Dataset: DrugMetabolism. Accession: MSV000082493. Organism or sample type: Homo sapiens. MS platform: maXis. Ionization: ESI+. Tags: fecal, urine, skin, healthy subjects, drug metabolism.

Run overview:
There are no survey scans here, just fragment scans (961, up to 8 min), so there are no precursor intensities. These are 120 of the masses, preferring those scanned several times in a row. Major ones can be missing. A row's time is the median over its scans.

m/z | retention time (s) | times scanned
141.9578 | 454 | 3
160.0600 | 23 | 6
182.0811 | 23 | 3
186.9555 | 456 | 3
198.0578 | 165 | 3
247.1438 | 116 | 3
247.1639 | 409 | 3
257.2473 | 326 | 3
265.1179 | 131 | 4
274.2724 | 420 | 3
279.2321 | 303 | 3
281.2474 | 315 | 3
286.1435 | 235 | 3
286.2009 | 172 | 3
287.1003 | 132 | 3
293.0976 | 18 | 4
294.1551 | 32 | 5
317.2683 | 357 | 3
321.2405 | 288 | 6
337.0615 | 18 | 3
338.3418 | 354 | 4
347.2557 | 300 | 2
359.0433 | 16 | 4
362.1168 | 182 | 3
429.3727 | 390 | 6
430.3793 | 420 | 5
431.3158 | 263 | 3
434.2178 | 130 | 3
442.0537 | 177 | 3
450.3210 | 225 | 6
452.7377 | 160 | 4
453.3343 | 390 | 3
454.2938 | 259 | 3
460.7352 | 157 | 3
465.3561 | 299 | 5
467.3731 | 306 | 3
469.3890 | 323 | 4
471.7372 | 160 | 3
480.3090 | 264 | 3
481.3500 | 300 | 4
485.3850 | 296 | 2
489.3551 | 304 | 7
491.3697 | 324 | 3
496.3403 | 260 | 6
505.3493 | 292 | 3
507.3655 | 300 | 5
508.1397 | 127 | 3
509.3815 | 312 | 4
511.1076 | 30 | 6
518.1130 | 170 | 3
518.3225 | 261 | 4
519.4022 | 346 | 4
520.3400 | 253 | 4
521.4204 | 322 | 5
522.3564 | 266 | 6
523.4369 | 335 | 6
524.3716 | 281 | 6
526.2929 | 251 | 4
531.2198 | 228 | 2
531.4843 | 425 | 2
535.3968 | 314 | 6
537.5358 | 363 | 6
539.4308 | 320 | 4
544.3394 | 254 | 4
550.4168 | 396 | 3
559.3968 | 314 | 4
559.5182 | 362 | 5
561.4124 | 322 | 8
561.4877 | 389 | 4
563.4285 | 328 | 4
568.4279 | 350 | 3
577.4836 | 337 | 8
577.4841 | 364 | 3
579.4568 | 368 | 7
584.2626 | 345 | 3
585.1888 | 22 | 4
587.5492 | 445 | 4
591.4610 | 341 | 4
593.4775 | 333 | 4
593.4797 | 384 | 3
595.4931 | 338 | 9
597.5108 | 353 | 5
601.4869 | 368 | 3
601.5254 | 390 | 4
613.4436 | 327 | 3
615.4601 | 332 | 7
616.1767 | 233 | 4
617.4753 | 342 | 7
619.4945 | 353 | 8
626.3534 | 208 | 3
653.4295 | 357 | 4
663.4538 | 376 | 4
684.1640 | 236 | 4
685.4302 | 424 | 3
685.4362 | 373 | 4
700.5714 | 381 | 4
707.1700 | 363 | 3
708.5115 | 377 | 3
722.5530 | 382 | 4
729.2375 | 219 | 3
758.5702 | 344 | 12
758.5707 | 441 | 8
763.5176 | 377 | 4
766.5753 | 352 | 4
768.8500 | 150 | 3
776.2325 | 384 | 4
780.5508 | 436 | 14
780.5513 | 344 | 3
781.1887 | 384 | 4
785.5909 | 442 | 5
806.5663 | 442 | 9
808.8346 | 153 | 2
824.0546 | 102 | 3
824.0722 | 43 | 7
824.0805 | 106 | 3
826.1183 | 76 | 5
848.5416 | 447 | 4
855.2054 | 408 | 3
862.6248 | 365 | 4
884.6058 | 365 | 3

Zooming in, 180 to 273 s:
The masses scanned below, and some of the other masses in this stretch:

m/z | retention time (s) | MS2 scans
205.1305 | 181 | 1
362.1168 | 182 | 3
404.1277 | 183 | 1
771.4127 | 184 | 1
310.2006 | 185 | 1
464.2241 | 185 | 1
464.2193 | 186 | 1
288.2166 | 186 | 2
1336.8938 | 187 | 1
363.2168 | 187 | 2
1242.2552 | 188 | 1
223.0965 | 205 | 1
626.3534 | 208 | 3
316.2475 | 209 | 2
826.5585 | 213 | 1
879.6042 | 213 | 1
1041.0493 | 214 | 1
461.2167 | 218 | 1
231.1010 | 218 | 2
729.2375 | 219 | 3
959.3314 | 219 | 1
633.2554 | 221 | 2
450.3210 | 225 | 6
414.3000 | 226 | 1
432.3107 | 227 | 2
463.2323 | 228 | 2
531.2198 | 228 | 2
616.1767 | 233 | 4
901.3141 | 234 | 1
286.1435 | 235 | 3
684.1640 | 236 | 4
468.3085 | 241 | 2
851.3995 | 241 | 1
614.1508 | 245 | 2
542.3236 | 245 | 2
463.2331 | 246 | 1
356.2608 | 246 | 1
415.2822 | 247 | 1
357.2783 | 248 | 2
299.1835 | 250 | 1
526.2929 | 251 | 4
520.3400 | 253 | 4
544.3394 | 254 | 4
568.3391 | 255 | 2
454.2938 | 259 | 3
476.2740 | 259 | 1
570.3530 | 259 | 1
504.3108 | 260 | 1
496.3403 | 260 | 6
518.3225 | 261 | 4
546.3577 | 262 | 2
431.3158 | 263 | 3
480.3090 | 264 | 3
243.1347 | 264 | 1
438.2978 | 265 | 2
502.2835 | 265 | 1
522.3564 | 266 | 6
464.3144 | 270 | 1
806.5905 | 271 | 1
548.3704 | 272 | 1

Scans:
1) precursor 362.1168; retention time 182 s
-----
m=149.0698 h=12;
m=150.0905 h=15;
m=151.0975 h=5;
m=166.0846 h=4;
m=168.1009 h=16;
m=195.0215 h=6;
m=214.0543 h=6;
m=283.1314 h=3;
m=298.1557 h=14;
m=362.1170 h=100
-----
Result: Omeprazole sulfone, COc1ccc2nc(S(=O)(=O)Cc3ncc(C)c(OC)c3C)[nH]c2c1; C17H19N3O4S, [M+H]+. No standard was run. (p = 0.95). Class: Benzimidazoles.
Chance of each structure for C17H19N3O4S [M+H]+: Omeprazole sulfone, COc1ccc2nc(S(=O)(=O)Cc3ncc(C)c(OC)c3C)[nH]c2c1 (95%); not listed (5%)
Assigned peaks: 362.1170 C17H20N3O4S+ (precursor); 283.1314 C16H17N3O2+•; 168.1009 C9H14NO2+; 150.0905 C9H12NO+; 149.0698 C8H9N2O+

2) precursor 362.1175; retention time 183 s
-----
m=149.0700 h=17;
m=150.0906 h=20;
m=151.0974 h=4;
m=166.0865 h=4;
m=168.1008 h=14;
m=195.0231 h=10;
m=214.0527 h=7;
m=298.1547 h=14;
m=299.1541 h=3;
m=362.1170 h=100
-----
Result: C17H19N3O4S, [M+H]+: Omeprazole sulfone or an isomer (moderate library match). COc1ccc2[nH]c(S(=O)(=O)Cc3ncc(C)c(OC)c3C)nc2c1. Compound class: Benzimidazoles.
Assigned peaks: 362.1170 C17H20N3O4S+ (precursor); 298.1547 C17H20N3O2+; 214.0527 C9H12NO3S+; 168.1008 C9H14NO2+; 166.0865 C9H12NO2+; 150.0906 C9H12NO+; 149.0700 C8H9N2O+

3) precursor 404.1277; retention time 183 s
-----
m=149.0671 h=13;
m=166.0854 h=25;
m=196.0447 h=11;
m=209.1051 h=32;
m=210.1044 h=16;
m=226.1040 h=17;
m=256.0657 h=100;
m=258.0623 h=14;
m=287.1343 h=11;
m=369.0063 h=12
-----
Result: Best ion formula, uncertain: C19H22N3O5S+. (p = 0.66).
Chance of each structure for C19H21N3O5S [M+H]+: CCOC(=O)c1cnc(CS(=O)c2nc3ccc(OC)cc3[nH]2)c(C)c1OC (in silico) (11%); COc1ccc2nc(S(=O)Cc3ncc(COC(C)=O)c(OC)c3C)[nH]c2c1 (in silico) (6%); not listed (83%)
Assigned peaks: 287.1343 C17H21NOS+•; 258.0623 C13H10N2O4+•; 256.0657 C14H12N2OS+•; 210.1044 C10H16N3S+; 166.0854 C9H12NO2+

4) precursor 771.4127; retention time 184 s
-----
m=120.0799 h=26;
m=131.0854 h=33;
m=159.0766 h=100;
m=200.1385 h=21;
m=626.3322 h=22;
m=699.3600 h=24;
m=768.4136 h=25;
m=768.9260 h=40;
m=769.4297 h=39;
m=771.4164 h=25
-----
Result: Low-mass fragments fit 131.0854 C10H11+, 120.0799 C8H10N+. No confident formula. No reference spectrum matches.

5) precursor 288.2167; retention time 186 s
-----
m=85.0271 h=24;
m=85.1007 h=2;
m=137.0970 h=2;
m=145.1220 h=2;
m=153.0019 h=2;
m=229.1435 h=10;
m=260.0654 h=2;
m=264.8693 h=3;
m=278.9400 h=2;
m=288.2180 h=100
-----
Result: Mass differences fit C3H9N to 229.1435. Low-mass fragments fit 145.1220 C8H17O2+, 85.1007 C6H13+. No confident formula. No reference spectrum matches.

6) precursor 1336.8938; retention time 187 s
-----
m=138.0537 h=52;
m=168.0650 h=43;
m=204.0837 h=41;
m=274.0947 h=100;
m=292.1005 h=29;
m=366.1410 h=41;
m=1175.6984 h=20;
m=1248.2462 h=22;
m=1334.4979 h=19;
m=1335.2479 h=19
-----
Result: Low-mass fragments fit 168.0650 C8H10NO3+. No confident formula. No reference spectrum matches.

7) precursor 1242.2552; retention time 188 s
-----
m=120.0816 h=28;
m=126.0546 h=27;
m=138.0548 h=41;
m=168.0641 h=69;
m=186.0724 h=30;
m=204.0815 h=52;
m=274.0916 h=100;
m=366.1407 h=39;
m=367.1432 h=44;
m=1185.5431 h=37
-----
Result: Low-mass fragments fit 138.0548 C7H8NO2+, 126.0546 C6H8NO2+. No confident formula. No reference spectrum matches.

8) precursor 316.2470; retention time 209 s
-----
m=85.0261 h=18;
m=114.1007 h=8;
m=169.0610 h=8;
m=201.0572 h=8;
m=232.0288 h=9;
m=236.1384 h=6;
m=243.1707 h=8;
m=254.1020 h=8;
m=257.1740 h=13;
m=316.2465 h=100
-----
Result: Composition C17H34NO4+; not identified further. A better scan would help confirm this.

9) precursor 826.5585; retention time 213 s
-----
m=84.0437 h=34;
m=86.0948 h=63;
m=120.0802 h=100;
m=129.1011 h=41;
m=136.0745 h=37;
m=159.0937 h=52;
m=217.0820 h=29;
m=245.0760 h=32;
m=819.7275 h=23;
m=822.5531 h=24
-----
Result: Low-mass fragments fit 120.0802 C8H10N+, 84.0437 C4H6NO+. No confident formula. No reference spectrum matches.

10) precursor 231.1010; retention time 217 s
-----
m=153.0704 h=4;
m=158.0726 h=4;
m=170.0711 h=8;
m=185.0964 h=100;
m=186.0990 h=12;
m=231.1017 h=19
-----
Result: Likely formula C14H14O3 ([M+H]+, ion C14H15O3+). (p = 0.97). Class: Naphthalenes.
Assigned peaks: 231.1017 C14H15O3+ (precursor); 185.0964 C13H13O+; 153.0704 C12H9+

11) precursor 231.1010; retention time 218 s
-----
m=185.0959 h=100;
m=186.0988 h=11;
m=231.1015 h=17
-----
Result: Likely formula C14H14O3 ([M+H]+, ion C14H15O3+). (p = 1.00). Class: Naphthalenes.
Assigned peaks: 231.1015 C14H15O3+ (precursor); 185.0959 C13H13O+

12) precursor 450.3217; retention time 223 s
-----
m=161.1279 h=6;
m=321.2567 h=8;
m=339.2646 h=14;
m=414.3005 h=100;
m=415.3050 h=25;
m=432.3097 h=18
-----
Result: [M+H]+ of C26H43NO5: Glycoursodeoxycholic acid, CC(CCC(=O)NCC(=O)O)C1CCC2C3C(O)CC4CC(O)CCC4(C)C3CCC12C, or an isomer much like it. (p = 0.96). Class: Steroids and steroid derivatives.
Assigned peaks: 432.3097 C26H42NO4+; 414.3005 C26H40NO3+; 321.2567 C24H33+

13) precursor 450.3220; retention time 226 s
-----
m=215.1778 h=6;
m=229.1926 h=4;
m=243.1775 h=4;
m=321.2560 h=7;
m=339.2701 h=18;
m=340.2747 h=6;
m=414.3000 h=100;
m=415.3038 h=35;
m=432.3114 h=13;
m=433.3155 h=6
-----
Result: [M+H]+ of C26H43NO5: Glycoursodeoxycholic acid, CC(CCC(=O)NCC(=O)O)C1CCC2C3C(O)CC4CC(O)CCC4(C)C3CCC12C, or an isomer much like it. (p = 0.96).
Assigned peaks: 432.3114 C26H42NO4+; 414.3000 C26H40NO3+; 321.2560 C24H33+

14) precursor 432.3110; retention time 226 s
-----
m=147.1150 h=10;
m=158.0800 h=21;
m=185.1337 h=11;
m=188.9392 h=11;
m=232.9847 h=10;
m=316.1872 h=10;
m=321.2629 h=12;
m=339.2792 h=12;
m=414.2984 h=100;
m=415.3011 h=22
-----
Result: Comes out with scan 12, and the two masses fit one molecule, C26H43NO5, as [M+H]+ there and [M+H-H2O]+ here. So this ion is probably C26H42NO4+.
Assigned peaks: 414.2984 C26H40NO3+; 158.0800 C7H12NO3+

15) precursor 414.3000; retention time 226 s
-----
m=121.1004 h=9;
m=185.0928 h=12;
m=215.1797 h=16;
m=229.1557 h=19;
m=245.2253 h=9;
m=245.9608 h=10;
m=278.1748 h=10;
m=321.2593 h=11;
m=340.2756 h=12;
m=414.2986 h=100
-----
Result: Best ion formula, uncertain: C26H40NO3+. Possibly formed in the source.

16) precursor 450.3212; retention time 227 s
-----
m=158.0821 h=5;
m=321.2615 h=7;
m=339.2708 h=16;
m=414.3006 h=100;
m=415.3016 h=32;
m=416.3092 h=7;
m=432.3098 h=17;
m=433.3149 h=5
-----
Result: C26H43NO5, seen as [M+H]+. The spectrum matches Glycoursodeoxycholic acid, CC(CCC(O)=NCC(=O)O)C1CCC2C3C(O)CC4CC(O)CCC4(C)C3CCC12C (MSI level 2). Could also be Glycohyodeoxycholic acid (CC(CCC(=O)NCC(=O)O)C1CCC2C3CC(O)C4CC(O)CCC4(C)C3CCC12C). Class: Lipids and lipid-like molecules > Steroids and steroid derivatives.
Assigned peaks: 432.3098 C26H42NO4+; 414.3006 C26H40NO3+; 321.2615 C17H37O5+

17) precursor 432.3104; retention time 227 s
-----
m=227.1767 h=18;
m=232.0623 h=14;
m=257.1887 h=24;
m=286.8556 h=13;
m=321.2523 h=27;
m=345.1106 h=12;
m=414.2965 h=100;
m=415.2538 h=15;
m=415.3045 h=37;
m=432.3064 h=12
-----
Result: Elutes with scan 12, and the two masses fit one molecule, C26H43NO5, as [M+H]+ there and [M+H-H2O]+ here. The ion is then C26H42NO4+.

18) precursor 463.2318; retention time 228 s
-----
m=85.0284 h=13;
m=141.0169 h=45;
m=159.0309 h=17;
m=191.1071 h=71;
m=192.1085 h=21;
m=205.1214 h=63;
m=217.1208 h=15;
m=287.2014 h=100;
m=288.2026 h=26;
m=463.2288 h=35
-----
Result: Composition C25H35O8+; not identified further. A better scan would help confirm this. (p = 0.96).
Assigned peaks: 463.2288 C25H35O8+ (precursor); 217.1208 C14H17O2+; 205.1214 C13H17O2+; 191.1071 C12H15O2+; 141.0169 C6H5O4+; 85.0284 C4H5O2+

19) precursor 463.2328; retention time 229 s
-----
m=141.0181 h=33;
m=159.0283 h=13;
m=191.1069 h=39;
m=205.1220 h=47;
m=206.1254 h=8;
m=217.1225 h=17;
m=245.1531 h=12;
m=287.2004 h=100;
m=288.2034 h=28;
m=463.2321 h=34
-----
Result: Composition C25H35O8+; not identified further. (p = 0.98).
Assigned peaks: 463.2321 C25H35O8+ (precursor); 287.2004 C19H27O2+; 245.1531 C16H21O2+; 217.1225 C14H17O2+; 205.1220 C13H17O2+; 191.1069 C12H15O2+; 159.0283 C6H7O5+; 141.0181 C6H5O4+

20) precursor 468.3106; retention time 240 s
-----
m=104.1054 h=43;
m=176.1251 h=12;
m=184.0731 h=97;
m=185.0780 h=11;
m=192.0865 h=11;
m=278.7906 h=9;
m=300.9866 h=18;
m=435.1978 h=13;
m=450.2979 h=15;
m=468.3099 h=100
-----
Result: Fragments are those of a lysophosphatidylcholine. Mass fits LPC 14:0, C22H46NO7P, as [M+H]+.
Assigned peaks: 468.3099 C22H47NO7P+ (precursor); 450.2979 C22H45NO6P+; 184.0731 C5H15NO4P+

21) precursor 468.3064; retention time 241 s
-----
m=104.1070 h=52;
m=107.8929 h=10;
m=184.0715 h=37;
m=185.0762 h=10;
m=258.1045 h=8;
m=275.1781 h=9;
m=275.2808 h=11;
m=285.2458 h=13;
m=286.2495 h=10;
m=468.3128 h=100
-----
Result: Lipid: LPC 14:0 (C22H46NO7P, [M+H]+). The spectrum gives chain length, not branching or attachment site.
Assigned peaks: 104.1070 C5H14NO+

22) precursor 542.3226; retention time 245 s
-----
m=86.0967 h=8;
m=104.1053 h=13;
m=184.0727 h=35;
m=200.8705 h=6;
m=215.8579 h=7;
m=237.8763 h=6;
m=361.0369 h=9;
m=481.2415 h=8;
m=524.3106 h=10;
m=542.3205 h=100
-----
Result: LPC 20:5, C28H48NO7P, [M+H]+; lysophosphatidylcholine by its class-specific fragments.
Assigned peaks: 542.3205 C28H49NO7P+ (precursor); 524.3106 C28H47NO6P+; 184.0727 C5H15NO4P+; 86.0967 C5H12N+

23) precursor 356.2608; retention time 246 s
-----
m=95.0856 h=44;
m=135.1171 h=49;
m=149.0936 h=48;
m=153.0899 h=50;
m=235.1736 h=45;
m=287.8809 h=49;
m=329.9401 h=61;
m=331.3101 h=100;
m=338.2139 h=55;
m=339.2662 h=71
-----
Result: Low-mass fragments fit 135.1171 C10H15+, 95.0856 C7H11+. No confident formula. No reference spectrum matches.

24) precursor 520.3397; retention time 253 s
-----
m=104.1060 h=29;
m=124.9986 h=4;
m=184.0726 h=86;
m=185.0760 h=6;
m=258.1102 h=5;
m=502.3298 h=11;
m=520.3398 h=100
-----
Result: Fragments are those of a lysophosphatidylcholine. Mass fits LPC 18:2, C26H50NO7P, as [M+H]+.
Assigned peaks: 520.3398 C26H51NO7P+ (precursor); 502.3298 C26H49NO6P+; 258.1102 C8H21NO6P+; 184.0726 C5H15NO4P+; 124.9986 C2H6O4P+; 104.1060 C5H14NO+

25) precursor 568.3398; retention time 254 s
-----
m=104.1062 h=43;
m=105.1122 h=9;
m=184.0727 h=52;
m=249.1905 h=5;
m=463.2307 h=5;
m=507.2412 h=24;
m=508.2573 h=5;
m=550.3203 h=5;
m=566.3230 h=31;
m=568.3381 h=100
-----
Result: Likely the lipid LPC 22:6 (C30H50NO7P, [M+H]+). (p = 0.80).
Assigned peaks: 568.3381 C30H51NO7P+ (precursor); 184.0727 C5H15NO4P+; 104.1062 C5H14NO+

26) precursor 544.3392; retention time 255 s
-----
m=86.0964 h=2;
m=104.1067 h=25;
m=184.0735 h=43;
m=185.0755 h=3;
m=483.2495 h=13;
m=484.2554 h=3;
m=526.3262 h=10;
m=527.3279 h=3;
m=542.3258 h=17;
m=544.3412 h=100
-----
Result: [M+H]+ of LPC 20:4, C28H50NO7P (rule-based lipid annotation). Double-bond position and branching are not determined.
Assigned peaks: 544.3412 C28H51NO7P+ (precursor); 526.3262 C28H49NO6P+; 184.0735 C5H15NO4P+; 104.1067 C5H14NO+; 86.0964 C5H12N+

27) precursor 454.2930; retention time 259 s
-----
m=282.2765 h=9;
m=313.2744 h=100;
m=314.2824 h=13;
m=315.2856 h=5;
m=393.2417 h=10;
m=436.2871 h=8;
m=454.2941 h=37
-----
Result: Lipid: LPE 16:0 (C21H44NO7P, [M+H]+). The spectrum gives chain length, not branching or attachment site.

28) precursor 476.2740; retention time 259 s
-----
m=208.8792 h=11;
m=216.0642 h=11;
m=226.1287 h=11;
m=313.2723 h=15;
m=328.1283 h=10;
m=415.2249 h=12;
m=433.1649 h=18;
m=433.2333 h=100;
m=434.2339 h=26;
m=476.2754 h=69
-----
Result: Elutes with scan 27, and together they fit one molecule, C21H44NO7P, as [M+H]+ there and [M+Na]+ here. A weak lead: LPE 16:0, C21H44NO7P, [M+Na]+. (p = 0.51).
Assigned peaks: 476.2754 C21H44NNaO7P+ (precursor); 433.2333 C19H39NaO7P+; 313.2723 C19H37O3+

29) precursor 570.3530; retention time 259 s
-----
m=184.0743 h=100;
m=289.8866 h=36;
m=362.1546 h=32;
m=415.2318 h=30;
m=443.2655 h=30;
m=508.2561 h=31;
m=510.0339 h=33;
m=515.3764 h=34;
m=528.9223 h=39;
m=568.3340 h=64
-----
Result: Lipid: LPC 22:5 (C30H52NO7P, [M+H]+). The chain is known only by its carbons and double bonds.

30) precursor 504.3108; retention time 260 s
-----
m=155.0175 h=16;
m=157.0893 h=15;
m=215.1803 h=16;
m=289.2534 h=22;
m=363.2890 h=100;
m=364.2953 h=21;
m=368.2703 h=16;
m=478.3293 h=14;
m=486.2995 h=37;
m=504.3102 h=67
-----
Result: The ion is best explained as C25H47NO7P+.
Assigned peaks: 504.3102 C25H47NO7P+ (precursor); 363.2890 C23H39O3+

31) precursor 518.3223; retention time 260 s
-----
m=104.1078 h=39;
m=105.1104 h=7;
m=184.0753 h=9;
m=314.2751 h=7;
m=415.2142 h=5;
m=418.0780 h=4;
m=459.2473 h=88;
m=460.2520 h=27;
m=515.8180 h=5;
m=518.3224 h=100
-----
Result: Likely the lipid LPC 16:0 (C24H50NO7P, [M+Na]+). A better scan would help confirm this. (p = 0.82).
Assigned peaks: 518.3224 C24H50NNaO7P+ (precursor); 459.2473 C21H41NaO7P+; 184.0753 C12H10NO+

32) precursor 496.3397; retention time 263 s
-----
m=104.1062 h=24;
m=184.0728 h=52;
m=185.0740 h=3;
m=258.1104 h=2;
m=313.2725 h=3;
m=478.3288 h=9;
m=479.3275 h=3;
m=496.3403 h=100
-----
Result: Comes out with scan 31, and together they fit one molecule, C24H50NO7P, as [M+Na]+ there and [M+H]+ here. [M+H]+ of LPC 16:0, C24H50NO7P (rule-based lipid annotation).
Assigned peaks: 496.3403 C24H51NO7P+ (precursor); 478.3288 C24H49NO6P+; 313.2725 C19H37O3+; 258.1104 C8H21NO6P+; 184.0728 C5H15NO4P+; 104.1062 C5H14NO+

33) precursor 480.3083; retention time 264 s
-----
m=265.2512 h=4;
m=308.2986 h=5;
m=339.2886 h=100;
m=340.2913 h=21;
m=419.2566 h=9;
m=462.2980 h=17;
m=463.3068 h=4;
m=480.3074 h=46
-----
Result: [M+H]+ of LPE 18:1, C23H46NO7P (rule-based lipid annotation).
Assigned peaks: 480.3074 C23H47NO7P+ (precursor); 462.2980 C23H45NO6P+; 339.2886 C21H39O3+; 265.2512 C18H33O+

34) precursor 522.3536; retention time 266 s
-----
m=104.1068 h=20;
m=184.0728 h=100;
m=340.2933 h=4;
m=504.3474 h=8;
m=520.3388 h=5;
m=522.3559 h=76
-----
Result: Level 3: LPC 18:1 | C26H52NO7P | [M+H]+. Double-bond position and branching are not determined.
Assigned peaks: 522.3559 C26H53NO7P+ (precursor); 184.0728 C5H15NO4P+; 104.1068 C5H14NO+

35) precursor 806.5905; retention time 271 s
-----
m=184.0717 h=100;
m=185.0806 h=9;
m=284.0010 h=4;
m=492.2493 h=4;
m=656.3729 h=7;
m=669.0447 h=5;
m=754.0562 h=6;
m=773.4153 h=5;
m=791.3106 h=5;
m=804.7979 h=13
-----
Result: Best ion formula, uncertain: C43H85NO10P+. (p = 0.56).
Assigned peaks: 185.0806 C9H13O4+

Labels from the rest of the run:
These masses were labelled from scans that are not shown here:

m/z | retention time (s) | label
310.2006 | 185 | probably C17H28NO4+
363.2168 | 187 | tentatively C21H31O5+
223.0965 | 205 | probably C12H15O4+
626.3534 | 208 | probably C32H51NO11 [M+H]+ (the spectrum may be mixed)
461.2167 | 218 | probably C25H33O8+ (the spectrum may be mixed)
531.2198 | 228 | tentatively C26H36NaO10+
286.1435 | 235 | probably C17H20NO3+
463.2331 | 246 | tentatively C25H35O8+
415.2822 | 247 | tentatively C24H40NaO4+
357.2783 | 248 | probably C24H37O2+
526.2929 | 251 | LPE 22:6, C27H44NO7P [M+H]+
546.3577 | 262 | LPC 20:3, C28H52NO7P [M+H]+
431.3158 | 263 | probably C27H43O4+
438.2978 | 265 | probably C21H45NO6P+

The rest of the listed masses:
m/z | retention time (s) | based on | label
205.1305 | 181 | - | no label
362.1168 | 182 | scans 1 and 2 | Omeprazole sulfone, C17H19N3O4S [M+H]+
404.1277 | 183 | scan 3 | tentatively C19H22N3O5S+
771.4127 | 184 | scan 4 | no label
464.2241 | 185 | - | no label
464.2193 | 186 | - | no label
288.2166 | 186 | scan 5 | no label
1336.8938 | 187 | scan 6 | no label
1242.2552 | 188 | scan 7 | no label
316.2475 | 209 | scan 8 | probably C17H34NO4+
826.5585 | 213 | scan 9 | no label
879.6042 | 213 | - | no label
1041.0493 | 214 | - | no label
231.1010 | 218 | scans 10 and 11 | probably C14H14O3 [M+H]+
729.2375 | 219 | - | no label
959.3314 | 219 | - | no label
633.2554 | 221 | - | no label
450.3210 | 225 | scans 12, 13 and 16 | Glycoursodeoxycholic acid or an isomer, C26H43NO5 [M+H]+
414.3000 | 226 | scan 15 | tentatively C26H40NO3+
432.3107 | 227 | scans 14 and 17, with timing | probably [M+H-H2O]+ of the molecule that gives 450.3210 (Glycoursodeoxycholic acid or an isomer)
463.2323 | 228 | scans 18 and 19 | probably C25H35O8+
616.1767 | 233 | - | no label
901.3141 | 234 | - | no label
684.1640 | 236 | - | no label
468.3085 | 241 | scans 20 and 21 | LPC 14:0, C22H46NO7P [M+H]+
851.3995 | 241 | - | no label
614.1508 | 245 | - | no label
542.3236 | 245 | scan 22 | LPC 20:5, C28H48NO7P [M+H]+
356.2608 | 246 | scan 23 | no label
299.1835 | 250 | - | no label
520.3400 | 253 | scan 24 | LPC 18:2, C26H50NO7P [M+H]+
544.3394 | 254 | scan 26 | LPC 20:4, C28H50NO7P [M+H]+
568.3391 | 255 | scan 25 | likely LPC 22:6, C30H50NO7P [M+H]+
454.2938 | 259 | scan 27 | LPE 16:0, C21H44NO7P [M+H]+
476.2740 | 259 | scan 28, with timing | probably [M+Na]+ of the molecule that gives 454.2938 (LPE 16:0)
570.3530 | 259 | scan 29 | LPC 22:5, C30H52NO7P [M+H]+
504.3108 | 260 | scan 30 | C25H47NO7P+
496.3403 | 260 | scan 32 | LPC 16:0, C24H50NO7P [M+H]+
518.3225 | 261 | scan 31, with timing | probably [M+Na]+ of the molecule that gives 496.3403 (LPC 16:0)
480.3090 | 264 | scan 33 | LPE 18:1, C23H46NO7P [M+H]+
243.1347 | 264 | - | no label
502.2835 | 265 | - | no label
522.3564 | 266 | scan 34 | LPC 18:1, C26H52NO7P [M+H]+
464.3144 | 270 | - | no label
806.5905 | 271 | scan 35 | tentatively C43H85NO10P+
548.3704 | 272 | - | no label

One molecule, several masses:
- At 225 s, 2 masses probably come from one molecule, Glycoursodeoxycholic acid or an isomer (C26H43NO5): 450.3210 [M+H]+ and 432.3107 [M+H-H2O]+.
- At 259 s, 2 masses probably come from one molecule, LPE 16:0 (C21H44NO7P): 454.2938 [M+H]+ and 476.2740 [M+Na]+.
- At 260 s, 2 masses probably come from one molecule, LPC 16:0 (C24H50NO7P): 496.3403 [M+H]+ and 518.3225 [M+Na]+.